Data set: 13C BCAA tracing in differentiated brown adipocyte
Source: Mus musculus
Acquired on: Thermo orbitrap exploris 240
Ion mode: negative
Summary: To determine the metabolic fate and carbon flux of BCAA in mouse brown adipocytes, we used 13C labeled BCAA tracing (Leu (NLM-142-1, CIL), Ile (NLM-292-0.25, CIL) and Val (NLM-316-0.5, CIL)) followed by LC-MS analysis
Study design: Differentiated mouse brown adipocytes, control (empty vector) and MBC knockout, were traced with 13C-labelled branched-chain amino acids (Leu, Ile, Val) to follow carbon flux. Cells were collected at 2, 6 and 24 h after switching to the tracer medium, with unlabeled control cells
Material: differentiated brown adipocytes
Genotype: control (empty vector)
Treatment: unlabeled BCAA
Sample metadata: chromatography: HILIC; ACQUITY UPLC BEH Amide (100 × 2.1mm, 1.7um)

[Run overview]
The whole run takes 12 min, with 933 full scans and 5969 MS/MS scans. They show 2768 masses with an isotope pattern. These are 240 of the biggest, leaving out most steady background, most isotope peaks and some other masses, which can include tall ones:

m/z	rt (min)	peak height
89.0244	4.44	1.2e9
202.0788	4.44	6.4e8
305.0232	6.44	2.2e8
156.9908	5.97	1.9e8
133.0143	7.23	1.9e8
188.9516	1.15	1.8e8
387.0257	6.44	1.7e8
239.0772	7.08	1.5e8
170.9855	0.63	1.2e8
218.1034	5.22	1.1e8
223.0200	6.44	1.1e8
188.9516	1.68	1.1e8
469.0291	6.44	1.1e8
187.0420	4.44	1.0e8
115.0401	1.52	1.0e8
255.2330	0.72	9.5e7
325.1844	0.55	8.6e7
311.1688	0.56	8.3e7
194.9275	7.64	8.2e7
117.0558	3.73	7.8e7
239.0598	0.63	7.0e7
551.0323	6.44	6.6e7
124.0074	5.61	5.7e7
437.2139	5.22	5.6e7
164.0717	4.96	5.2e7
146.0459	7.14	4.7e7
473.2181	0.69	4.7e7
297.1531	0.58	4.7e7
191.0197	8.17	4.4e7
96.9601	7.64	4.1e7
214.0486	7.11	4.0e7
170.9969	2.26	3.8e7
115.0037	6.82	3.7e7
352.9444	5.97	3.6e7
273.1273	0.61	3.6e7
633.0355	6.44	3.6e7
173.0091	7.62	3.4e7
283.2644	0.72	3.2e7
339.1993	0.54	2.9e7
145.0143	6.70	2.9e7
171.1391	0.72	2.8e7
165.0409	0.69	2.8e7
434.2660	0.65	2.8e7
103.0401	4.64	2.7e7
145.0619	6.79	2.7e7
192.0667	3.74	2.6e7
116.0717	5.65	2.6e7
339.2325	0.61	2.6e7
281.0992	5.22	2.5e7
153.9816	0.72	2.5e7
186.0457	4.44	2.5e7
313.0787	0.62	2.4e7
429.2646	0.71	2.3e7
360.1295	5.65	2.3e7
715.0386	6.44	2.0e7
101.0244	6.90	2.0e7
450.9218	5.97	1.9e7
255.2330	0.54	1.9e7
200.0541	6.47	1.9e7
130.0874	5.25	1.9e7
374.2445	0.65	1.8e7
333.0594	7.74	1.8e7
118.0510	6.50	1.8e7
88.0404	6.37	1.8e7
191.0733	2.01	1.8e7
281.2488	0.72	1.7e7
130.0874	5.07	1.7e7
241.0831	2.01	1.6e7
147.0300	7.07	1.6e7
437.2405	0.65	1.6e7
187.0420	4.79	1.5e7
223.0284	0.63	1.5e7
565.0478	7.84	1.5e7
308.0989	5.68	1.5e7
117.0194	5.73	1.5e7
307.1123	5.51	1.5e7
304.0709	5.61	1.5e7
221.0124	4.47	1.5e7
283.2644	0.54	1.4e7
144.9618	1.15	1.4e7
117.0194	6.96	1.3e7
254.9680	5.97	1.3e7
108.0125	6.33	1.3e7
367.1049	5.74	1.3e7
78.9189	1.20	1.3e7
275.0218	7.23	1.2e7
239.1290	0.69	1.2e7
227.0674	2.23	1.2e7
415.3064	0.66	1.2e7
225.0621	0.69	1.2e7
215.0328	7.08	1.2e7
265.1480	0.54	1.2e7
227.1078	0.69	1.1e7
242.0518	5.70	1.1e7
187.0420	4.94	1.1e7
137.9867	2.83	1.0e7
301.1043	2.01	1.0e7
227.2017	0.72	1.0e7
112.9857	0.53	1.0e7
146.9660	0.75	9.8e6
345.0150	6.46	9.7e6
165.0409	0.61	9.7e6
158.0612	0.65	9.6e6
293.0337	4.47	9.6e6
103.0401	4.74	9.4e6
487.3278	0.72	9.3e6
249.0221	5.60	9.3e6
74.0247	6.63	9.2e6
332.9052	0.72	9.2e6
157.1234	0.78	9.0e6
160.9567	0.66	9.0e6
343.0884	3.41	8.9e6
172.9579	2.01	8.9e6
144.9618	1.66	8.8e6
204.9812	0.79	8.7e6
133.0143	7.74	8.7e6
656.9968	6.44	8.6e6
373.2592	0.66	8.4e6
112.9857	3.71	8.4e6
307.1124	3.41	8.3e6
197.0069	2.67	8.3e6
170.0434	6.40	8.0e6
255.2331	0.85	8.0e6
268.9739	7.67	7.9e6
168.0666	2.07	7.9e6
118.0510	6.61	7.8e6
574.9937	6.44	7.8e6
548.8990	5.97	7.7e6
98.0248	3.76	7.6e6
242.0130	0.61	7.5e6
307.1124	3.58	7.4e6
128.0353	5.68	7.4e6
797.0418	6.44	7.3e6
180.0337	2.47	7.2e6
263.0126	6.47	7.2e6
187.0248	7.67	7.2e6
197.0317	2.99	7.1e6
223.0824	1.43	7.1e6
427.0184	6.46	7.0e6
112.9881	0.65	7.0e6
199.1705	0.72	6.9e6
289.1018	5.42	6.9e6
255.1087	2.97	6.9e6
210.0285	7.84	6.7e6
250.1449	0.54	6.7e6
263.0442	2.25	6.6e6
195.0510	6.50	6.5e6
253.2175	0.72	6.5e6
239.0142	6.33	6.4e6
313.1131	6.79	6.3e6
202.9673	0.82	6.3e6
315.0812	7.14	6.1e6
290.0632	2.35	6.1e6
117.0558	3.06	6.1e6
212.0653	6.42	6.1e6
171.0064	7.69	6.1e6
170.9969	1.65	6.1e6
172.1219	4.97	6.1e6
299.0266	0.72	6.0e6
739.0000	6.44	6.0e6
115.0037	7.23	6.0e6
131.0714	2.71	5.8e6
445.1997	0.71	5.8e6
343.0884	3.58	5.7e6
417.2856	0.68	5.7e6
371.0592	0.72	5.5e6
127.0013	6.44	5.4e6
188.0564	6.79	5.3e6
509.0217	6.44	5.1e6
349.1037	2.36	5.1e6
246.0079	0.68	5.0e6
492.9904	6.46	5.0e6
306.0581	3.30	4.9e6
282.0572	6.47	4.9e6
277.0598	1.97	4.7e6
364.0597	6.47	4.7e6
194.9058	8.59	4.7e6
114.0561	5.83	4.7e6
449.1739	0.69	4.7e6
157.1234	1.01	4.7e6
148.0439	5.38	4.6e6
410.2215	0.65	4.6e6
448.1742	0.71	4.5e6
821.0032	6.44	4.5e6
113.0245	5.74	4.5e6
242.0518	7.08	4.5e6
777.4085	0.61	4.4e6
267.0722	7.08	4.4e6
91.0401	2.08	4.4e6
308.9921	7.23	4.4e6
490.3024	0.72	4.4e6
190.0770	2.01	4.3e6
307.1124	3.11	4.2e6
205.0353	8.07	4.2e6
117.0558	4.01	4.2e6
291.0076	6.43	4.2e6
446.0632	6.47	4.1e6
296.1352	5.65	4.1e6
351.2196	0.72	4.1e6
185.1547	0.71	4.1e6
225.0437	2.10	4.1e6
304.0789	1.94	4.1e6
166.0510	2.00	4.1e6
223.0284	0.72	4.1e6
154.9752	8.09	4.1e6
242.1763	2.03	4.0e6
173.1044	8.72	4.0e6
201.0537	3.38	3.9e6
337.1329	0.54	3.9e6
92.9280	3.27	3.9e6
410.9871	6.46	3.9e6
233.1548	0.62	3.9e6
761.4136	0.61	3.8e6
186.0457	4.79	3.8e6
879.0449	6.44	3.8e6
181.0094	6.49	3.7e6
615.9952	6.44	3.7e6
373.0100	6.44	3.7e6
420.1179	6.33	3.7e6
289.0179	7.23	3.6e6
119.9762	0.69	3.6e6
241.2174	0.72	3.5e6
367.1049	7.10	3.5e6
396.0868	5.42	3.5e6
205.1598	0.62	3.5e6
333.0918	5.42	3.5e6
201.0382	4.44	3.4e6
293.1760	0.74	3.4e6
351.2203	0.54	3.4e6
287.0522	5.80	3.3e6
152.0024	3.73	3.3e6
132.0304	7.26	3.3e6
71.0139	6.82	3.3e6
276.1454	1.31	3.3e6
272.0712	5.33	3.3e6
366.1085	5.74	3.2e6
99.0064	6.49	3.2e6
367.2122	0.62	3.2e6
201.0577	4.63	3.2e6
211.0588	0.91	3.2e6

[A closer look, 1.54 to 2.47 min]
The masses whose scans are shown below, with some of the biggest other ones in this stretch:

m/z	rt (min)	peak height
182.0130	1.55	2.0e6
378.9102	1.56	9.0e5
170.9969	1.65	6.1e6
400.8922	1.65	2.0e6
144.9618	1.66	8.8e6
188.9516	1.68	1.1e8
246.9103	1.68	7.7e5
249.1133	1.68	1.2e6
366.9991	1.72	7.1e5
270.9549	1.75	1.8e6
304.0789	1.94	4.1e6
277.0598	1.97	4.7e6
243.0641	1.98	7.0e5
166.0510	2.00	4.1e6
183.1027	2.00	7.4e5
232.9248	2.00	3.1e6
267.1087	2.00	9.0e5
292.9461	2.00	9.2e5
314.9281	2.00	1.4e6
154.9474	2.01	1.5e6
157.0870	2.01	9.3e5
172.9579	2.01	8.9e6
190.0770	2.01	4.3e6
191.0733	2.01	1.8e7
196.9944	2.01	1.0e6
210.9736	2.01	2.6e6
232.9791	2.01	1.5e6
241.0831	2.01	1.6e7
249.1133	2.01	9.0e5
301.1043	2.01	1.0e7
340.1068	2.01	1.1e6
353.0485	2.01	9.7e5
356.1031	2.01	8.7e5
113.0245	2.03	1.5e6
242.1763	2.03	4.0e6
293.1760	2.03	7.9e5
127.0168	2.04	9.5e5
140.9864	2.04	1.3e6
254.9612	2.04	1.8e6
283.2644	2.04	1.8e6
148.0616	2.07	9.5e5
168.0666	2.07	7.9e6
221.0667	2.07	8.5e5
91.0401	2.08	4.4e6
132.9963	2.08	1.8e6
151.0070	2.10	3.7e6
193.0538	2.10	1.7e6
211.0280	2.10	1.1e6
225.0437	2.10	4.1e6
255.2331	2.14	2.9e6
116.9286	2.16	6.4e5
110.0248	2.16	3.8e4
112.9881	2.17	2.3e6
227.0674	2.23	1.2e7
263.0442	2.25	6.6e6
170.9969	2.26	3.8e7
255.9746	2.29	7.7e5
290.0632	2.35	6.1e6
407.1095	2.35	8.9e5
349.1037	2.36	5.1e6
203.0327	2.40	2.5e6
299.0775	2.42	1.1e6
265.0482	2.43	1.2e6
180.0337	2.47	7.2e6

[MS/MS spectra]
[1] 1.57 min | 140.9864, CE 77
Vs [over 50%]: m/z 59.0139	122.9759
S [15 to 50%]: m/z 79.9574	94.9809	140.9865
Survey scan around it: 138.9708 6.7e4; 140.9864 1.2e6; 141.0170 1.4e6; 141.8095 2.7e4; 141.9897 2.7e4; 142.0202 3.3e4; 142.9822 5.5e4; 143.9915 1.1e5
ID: Composition C2H5O5S-; not identified further. Confidence 1.00. Class: Organic sulfonic acids and derivatives.
Fragment ions:
  m/z 59.0139 C2H3O2-
  m/z 94.9809 CH3O3S-
  m/z 122.9759 C2H3O4S-
  m/z 140.9865 C2H5O5S- precursor

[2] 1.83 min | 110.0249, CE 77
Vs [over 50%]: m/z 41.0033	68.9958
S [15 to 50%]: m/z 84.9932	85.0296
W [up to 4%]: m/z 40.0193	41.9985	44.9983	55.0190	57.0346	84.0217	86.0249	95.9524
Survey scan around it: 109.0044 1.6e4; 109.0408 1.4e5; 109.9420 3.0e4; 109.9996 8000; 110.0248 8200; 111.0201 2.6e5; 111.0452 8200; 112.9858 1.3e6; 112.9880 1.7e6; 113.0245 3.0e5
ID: Likely formula C5H5NO2 ([M-H]-, ion C5H4NO2-). Some main peaks are unassigned, so the spectrum may be mixed. The spectrum may be mixed.

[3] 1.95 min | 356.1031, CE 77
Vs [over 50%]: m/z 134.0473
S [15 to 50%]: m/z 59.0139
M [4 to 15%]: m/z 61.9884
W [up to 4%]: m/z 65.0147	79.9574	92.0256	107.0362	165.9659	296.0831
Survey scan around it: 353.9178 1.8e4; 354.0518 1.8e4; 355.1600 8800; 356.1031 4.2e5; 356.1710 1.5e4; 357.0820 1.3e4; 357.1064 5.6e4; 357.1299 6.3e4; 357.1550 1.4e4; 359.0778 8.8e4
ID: Composition C13H18N5O5S-; not identified further. Confidence 0.92.
Fragment ions:
  m/z 59.0139 C2H3O2-
  m/z 134.0473 C5H4N5-

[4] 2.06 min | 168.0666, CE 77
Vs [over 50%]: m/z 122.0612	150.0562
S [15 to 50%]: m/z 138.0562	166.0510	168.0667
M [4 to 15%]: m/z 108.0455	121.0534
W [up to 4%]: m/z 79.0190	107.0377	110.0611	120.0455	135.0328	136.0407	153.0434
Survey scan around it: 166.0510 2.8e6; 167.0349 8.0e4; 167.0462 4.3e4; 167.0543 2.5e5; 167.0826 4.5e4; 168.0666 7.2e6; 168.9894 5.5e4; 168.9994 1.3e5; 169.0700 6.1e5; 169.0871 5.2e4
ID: Putatively pyridoxine (C8H11NO3, [M-H]-): Cc1ncc(CO)c(CO)c1O. Compound class: Pyridines and derivatives.
Fragment ions:
  m/z 108.0455 C6H6NO-
  m/z 122.0612 C7H8NO-
  m/z 138.0562 C7H8NO2-
  m/z 150.0562 C8H8NO2-
  m/z 168.0667 C8H10NO3- precursor

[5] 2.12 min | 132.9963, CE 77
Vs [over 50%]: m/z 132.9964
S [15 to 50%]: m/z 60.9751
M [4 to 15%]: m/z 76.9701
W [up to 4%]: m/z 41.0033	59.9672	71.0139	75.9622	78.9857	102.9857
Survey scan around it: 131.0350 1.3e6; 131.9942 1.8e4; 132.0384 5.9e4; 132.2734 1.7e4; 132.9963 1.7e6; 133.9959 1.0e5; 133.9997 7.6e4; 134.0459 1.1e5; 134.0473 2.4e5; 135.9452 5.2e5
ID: Ion formula probably C4H5O3S-. Confidence 0.66.
Fragment ions:
  m/z 60.9751 CHOS-
  m/z 71.0139 C3H3O2-
  m/z 76.9701 CHO2S-
  m/z 78.9857 CH3O2S-
  m/z 102.9857 C3H3O2S-
  m/z 132.9964 C4H5O3S- precursor

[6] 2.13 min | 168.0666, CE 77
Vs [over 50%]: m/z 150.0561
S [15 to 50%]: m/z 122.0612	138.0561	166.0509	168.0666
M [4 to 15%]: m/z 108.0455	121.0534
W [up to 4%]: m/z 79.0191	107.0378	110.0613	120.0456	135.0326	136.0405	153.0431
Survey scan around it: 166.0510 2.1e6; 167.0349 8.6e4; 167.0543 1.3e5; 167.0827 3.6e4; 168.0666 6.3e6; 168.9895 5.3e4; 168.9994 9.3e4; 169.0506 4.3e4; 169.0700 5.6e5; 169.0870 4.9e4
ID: [M-H]-, C8H11NO3, Cc1ncc(CO)c(CO)c1O, pyridoxine [level 2]. Compound class: Pyridines and derivatives.
Fragment ions:
  m/z 108.0455 C6H6NO-
  m/z 120.0456 C7H6NO-
  m/z 122.0612 C7H8NO-
  m/z 138.0561 C7H8NO2-
  m/z 150.0561 C8H8NO2-
  m/z 168.0666 C8H10NO3- precursor

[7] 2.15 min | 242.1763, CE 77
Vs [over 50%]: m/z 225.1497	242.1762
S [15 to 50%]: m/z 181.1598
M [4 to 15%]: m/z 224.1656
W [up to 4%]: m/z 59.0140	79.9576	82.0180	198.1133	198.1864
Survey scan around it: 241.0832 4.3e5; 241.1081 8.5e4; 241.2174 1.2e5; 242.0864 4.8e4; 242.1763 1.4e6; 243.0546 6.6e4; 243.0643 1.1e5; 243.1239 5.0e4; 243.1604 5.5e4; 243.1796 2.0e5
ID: Likely formula C13H25NO3 ([M-H]-, ion C13H24NO3-). Confidence 1.00. Class: Fatty Acyls.
Ranked candidates for C13H25NO3 [M-H]-:
  0.17 13-amino-13-oxotridecanoic acid, NC(=O)CCCCCCCCCCCC(=O)O (in silico)
  0.83 not listed
Fragment ions:
  m/z 181.1598 C12H21O-
  m/z 198.1864 C12H24NO-
  m/z 224.1656 C13H22NO2-
  m/z 225.1497 C13H21O3-
  m/z 242.1762 C13H24NO3- precursor

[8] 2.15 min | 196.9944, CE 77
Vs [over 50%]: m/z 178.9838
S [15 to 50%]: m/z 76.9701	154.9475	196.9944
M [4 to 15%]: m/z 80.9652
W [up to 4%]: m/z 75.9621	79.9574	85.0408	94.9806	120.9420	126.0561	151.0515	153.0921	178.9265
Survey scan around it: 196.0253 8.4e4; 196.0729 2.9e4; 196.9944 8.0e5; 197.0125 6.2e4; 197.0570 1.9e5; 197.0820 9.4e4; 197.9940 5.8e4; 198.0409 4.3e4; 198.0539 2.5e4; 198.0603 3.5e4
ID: Reads as inorganic or metal-containing ion. Confidence 0.80.

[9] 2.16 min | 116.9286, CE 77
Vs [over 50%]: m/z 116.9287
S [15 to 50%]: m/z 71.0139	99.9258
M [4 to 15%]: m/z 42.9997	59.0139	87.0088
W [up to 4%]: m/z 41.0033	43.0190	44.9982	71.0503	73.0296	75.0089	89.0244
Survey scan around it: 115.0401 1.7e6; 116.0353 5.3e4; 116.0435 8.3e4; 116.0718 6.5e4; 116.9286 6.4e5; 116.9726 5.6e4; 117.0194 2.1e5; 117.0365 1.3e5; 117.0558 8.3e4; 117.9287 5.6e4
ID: No confident match or formula.

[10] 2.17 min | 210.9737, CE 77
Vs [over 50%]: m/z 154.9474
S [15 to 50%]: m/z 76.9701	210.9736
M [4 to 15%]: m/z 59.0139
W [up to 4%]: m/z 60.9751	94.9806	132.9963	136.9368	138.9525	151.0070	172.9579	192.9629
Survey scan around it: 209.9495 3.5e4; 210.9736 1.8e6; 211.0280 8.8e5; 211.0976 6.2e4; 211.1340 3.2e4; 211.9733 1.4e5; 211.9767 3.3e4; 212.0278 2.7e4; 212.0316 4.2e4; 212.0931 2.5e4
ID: Reads as inorganic or metal-containing ion. Confidence 0.80.

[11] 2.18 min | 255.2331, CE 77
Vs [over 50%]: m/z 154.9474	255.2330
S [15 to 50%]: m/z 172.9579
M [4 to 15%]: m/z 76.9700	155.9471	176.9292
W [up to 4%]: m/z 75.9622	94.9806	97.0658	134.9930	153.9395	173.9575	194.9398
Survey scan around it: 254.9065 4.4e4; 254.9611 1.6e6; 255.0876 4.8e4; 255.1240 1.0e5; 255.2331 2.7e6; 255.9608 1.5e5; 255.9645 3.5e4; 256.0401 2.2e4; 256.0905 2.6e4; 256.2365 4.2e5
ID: Composition C16H31O2-; not identified further.

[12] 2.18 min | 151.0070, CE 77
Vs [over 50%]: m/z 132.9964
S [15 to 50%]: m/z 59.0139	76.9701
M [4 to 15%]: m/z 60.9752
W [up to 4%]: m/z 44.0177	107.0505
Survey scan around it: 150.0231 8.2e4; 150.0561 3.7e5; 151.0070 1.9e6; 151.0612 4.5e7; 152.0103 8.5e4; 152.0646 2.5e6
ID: Composition C4H7O4S-; not identified further. Confidence 0.97.
Fragment ions:
  m/z 59.0139 C2H3O2-
  m/z 60.9752 CHOS-
  m/z 76.9701 CHO2S-
  m/z 132.9964 C4H5O3S-

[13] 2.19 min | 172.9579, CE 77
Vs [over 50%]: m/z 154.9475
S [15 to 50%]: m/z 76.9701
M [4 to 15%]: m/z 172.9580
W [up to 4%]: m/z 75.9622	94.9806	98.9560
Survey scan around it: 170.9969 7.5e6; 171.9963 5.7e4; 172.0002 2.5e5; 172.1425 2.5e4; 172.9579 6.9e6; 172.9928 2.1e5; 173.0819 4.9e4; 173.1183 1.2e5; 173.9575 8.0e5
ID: Reads as inorganic or metal-containing ion. Confidence 0.65.

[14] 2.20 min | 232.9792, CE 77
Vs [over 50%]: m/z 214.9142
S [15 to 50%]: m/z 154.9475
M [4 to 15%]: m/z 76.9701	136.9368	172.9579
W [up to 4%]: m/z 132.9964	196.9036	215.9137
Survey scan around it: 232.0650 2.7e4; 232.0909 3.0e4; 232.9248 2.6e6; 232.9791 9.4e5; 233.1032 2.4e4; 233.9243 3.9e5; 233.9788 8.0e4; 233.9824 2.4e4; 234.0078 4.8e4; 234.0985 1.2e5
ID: Reads as inorganic or metal-containing ion. Confidence 0.80. The spectrum may be mixed.

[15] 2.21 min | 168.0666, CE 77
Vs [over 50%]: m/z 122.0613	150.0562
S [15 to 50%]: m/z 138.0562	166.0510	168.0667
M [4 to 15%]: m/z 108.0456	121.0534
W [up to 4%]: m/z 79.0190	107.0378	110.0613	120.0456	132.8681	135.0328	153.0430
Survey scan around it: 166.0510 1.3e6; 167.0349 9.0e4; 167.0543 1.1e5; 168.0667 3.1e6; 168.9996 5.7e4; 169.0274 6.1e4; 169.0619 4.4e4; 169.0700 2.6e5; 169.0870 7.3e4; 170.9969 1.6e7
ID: Putatively pyridoxine (C8H11NO3, [M-H]-): Cc1ncc(CO)c(CO)c1O Isomers are not excluded. (Organoheterocyclic compounds > Pyridines and derivatives).
Fragment ions:
  m/z 108.0456 C6H6NO-
  m/z 110.0613 C6H8NO-
  m/z 122.0613 C7H8NO-
  m/z 138.0562 C7H8NO2-
  m/z 150.0562 C8H8NO2-
  m/z 168.0667 C8H10NO3- precursor

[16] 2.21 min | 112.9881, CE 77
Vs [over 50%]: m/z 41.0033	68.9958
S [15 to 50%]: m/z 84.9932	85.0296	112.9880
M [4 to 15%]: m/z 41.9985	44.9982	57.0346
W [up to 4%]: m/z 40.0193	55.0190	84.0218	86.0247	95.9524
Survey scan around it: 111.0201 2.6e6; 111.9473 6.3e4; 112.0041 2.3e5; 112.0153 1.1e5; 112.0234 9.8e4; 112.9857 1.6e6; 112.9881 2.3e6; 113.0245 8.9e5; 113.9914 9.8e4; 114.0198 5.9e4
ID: Likely formula C4H2O4 ([M-H]-, ion C4HO4-). The spectrum may be mixed.

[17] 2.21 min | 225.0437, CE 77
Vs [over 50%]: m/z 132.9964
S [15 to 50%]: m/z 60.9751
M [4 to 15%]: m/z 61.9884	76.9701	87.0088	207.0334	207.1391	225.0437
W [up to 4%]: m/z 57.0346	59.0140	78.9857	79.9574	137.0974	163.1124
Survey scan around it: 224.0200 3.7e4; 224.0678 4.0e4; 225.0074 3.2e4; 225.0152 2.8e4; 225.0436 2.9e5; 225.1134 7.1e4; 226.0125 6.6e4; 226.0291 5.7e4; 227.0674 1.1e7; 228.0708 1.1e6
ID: Ion formula probably C7H13O6S-. Confidence 0.84.
Fragment ions:
  m/z 60.9751 CHOS-
  m/z 76.9701 CHO2S-
  m/z 87.0088 C3H3O3-
  m/z 132.9964 C4H5O3S-
  m/z 207.0334 C7H11O5S-
  m/z 225.0437 C7H13O6S- precursor

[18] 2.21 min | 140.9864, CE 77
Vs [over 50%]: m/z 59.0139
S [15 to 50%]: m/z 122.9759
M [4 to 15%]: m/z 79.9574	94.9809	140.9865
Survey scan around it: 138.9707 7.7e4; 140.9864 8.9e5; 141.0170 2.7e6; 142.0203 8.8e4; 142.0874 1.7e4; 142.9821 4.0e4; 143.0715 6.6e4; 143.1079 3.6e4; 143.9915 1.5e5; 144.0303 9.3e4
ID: Composition C2H5O5S-; not identified further. Confidence 1.00. Class: Organic sulfonic acids and derivatives.
Fragment ions:
  m/z 59.0139 C2H3O2-
  m/z 94.9809 CH3O3S-
  m/z 122.9759 C2H3O4S-
  m/z 140.9865 C2H5O5S- precursor

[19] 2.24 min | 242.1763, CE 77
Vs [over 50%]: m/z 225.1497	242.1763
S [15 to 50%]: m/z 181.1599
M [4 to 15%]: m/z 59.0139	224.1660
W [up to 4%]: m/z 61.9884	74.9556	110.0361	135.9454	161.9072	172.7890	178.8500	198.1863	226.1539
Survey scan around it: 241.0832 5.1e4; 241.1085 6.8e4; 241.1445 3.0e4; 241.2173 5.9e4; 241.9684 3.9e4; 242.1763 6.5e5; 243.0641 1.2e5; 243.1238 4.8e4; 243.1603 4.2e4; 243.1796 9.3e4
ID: Likely formula C13H25NO3 ([M-H]-, ion C13H24NO3-). Confidence 0.99. Class: Fatty Acyls.
Ranked candidates for C13H25NO3 [M-H]-:
  0.17 13-amino-13-oxotridecanoic acid, NC(=O)CCCCCCCCCCCC(=O)O (in silico)
  0.83 not listed
Fragment ions:
  m/z 59.0139 C2H3O2-
  m/z 181.1599 C12H21O-
  m/z 198.1863 C12H24NO-
  m/z 224.1660 C13H22NO2-
  m/z 225.1497 C13H21O3-
  m/z 242.1763 C13H24NO3- precursor

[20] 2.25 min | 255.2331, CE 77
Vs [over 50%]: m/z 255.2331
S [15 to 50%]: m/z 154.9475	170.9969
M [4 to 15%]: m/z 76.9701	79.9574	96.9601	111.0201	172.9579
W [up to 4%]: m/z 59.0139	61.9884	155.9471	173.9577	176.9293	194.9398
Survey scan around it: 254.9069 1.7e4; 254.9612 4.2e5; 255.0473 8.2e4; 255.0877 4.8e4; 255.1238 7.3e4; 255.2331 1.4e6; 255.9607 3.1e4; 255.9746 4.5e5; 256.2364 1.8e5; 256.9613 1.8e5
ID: Composition C16H31O2-; not identified further. Some main peaks are unassigned, so the spectrum may be mixed.

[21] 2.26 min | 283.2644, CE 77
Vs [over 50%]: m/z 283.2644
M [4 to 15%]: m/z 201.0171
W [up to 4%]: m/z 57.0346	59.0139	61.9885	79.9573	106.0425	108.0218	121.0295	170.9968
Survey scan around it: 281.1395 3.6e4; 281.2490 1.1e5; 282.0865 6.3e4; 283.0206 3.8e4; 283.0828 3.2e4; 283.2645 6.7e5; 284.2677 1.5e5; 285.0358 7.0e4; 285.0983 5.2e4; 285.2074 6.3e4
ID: Composition C18H35O2-; not identified further.

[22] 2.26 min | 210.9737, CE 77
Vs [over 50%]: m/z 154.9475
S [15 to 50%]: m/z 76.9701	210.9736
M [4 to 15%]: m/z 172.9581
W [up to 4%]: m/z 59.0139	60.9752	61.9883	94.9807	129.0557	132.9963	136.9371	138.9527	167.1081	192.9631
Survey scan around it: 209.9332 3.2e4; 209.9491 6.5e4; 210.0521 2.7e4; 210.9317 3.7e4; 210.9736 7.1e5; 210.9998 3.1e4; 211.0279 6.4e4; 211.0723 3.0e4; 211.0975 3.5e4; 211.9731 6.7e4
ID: Reads as inorganic or metal-containing ion. Confidence 0.80.

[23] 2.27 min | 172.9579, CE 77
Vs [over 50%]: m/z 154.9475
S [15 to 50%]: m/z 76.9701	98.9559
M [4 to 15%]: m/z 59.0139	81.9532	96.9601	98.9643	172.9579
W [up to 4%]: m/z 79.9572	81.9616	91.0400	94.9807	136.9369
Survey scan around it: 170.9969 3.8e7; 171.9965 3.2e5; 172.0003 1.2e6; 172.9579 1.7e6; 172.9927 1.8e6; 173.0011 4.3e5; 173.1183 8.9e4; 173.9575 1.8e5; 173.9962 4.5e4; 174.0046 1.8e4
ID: Reads as inorganic or metal-containing ion. Confidence 0.80. The spectrum may be mixed.

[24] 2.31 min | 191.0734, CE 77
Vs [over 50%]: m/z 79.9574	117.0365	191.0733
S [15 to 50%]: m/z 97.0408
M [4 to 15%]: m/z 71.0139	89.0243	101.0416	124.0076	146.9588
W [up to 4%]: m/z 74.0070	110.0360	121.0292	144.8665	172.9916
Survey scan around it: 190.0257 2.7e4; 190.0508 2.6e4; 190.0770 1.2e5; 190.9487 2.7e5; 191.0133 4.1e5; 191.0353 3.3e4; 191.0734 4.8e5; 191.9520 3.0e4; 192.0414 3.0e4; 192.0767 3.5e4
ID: Small ions: 71.0139 C3H3O2-. The spectrum may be mixed.

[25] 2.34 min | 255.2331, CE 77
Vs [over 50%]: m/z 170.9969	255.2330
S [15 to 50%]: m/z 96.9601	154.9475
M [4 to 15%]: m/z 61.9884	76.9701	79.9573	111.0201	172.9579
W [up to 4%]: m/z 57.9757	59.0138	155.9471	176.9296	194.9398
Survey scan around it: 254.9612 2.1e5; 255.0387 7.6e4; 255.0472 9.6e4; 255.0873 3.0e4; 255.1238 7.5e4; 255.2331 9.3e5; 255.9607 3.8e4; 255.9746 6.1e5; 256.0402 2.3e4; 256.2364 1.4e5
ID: Composition C16H31O2-; not identified further. The spectrum may be mixed.

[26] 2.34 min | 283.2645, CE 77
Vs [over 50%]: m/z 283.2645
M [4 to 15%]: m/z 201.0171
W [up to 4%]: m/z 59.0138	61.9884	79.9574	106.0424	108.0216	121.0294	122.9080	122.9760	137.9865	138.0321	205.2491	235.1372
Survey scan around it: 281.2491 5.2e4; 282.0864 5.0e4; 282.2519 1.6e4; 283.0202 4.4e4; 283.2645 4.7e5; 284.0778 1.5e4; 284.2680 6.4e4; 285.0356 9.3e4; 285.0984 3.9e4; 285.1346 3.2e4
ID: Composition C18H35O2-; not identified further.

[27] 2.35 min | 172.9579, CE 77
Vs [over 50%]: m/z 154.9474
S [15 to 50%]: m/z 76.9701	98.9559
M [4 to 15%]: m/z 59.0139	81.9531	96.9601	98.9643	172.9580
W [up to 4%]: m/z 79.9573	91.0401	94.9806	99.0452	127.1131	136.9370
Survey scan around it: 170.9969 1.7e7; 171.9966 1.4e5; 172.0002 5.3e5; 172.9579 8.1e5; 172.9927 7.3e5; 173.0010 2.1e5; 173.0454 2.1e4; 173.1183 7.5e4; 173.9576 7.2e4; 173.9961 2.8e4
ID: Reads as inorganic or metal-containing ion. Confidence 0.80. The spectrum may be mixed.

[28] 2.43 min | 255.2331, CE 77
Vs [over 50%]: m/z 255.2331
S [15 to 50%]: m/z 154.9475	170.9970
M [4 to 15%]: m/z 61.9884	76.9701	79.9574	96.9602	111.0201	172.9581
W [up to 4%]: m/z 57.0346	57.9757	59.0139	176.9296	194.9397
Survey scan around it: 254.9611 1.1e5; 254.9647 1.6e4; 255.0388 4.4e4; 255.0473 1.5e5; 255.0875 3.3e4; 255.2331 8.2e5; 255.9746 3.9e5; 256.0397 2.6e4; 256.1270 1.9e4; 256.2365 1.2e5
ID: Composition C16H31O2-; not identified further.

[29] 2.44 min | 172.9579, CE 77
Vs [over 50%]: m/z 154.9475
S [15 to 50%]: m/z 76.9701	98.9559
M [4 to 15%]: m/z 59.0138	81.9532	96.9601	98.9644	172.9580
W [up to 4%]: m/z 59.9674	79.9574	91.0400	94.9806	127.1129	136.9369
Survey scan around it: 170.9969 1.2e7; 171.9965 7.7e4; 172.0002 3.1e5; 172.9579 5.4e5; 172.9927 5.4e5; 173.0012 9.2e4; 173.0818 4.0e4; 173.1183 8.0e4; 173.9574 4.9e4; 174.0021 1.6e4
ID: Reads as inorganic or metal-containing ion. Confidence 0.80. The spectrum may be mixed.

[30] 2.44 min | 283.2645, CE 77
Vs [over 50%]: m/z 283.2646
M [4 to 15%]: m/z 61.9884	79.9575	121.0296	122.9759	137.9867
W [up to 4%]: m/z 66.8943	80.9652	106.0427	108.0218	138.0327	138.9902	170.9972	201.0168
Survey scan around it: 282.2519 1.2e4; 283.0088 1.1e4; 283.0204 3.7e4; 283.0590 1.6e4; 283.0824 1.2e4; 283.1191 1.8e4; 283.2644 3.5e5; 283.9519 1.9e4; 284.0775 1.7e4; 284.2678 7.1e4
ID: Composition C18H35O2-; not identified further. A better scan would help confirm this.

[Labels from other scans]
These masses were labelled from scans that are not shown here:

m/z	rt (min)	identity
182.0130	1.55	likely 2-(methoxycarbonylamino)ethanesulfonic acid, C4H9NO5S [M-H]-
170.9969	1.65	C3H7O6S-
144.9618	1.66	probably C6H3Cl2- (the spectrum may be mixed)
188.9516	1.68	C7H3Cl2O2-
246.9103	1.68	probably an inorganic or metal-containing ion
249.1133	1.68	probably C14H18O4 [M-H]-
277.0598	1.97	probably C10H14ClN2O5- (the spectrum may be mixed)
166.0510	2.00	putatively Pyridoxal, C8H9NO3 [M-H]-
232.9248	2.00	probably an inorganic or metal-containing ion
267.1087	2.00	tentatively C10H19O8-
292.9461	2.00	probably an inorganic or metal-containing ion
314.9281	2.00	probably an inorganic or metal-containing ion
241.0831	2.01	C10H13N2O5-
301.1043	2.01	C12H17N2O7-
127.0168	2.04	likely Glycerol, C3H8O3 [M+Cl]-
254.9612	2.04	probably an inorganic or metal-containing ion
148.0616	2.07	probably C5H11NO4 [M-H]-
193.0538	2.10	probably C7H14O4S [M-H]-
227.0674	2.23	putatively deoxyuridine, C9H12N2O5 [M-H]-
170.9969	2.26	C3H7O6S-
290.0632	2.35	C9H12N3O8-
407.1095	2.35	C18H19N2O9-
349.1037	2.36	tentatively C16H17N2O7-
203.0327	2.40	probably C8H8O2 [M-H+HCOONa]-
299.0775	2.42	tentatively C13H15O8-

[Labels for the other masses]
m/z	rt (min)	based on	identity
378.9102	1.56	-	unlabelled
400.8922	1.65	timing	probably [2M+Na-2H]- of the molecule that gives 188.9516 (C7H4Cl2O2)
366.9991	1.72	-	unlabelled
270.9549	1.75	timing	probably [M-H+CH3COONa]- of the molecule that gives 188.9516 (C7H4Cl2O2)
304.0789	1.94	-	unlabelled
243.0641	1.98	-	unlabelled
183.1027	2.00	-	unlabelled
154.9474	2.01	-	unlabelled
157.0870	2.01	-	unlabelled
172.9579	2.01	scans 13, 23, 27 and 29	probably an inorganic or metal-containing ion
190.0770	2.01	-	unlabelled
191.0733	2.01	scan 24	unlabelled
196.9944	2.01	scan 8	probably an inorganic or metal-containing ion
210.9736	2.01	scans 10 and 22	probably an inorganic or metal-containing ion
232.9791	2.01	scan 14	probably an inorganic or metal-containing ion
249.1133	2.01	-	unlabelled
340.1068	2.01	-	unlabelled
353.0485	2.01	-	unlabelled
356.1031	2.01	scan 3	C13H18N5O5S-
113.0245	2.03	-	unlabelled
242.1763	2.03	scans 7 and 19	probably C13H25NO3 [M-H]-
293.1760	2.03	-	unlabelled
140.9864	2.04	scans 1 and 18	C2H5O5S-
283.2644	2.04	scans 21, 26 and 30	probably C18H35O2-
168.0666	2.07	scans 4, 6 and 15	putatively pyridoxine, C8H11NO3 [M-H]-
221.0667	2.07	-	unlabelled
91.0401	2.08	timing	probably [M-H]- of the molecule that gives 127.0168 (likely Glycerol)
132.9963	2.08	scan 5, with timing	probably [M-H-H2O]- of the molecule that gives 151.0070 (C4H8O4S)
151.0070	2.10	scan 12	C4H7O4S-, which with 211.0280 and 132.9963 fits [M-H]- of C4H8O4S
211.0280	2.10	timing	probably [M+CH3COO]- of the molecule that gives 151.0070 (C4H8O4S)
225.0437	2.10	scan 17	tentatively C7H13O6S-
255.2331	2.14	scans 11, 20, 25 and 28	probably C16H31O2-
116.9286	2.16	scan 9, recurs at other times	unlabelled (perhaps background, or a peak's tail)
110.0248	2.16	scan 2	probably C5H5NO2 [M-H]- (the spectrum may be mixed)
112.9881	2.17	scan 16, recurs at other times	probably C4H2O4 [M-H]- (the spectrum may be mixed) (perhaps background, or a peak's tail)
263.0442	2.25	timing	probably [M+Cl]- of the molecule that gives 227.0674 (putatively deoxyuridine)
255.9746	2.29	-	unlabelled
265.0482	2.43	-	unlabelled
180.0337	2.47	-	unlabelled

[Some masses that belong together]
- At 1.68 min, 3 masses probably come from one molecule, C7H4Cl2O2: 188.9516 [M-H]-, 270.9549 [M-H+CH3COONa]- and 400.8922 [2M+Na-2H]-.
- At 2.04 min, 2 masses probably come from one molecule, likely Glycerol (C3H8O3): 127.0168 [M+Cl]- and 91.0401 [M-H]-.
- At 2.10 min, 3 masses probably come from one molecule, C4H8O4S: 151.0070 [M-H]-, 211.0280 [M+CH3COO]- and 132.9963 [M-H-H2O]-.
- At 2.23 min, 2 masses probably come from one molecule, putatively deoxyuridine (C9H12N2O5): 227.0674 [M-H]- and 263.0442 [M+Cl]-.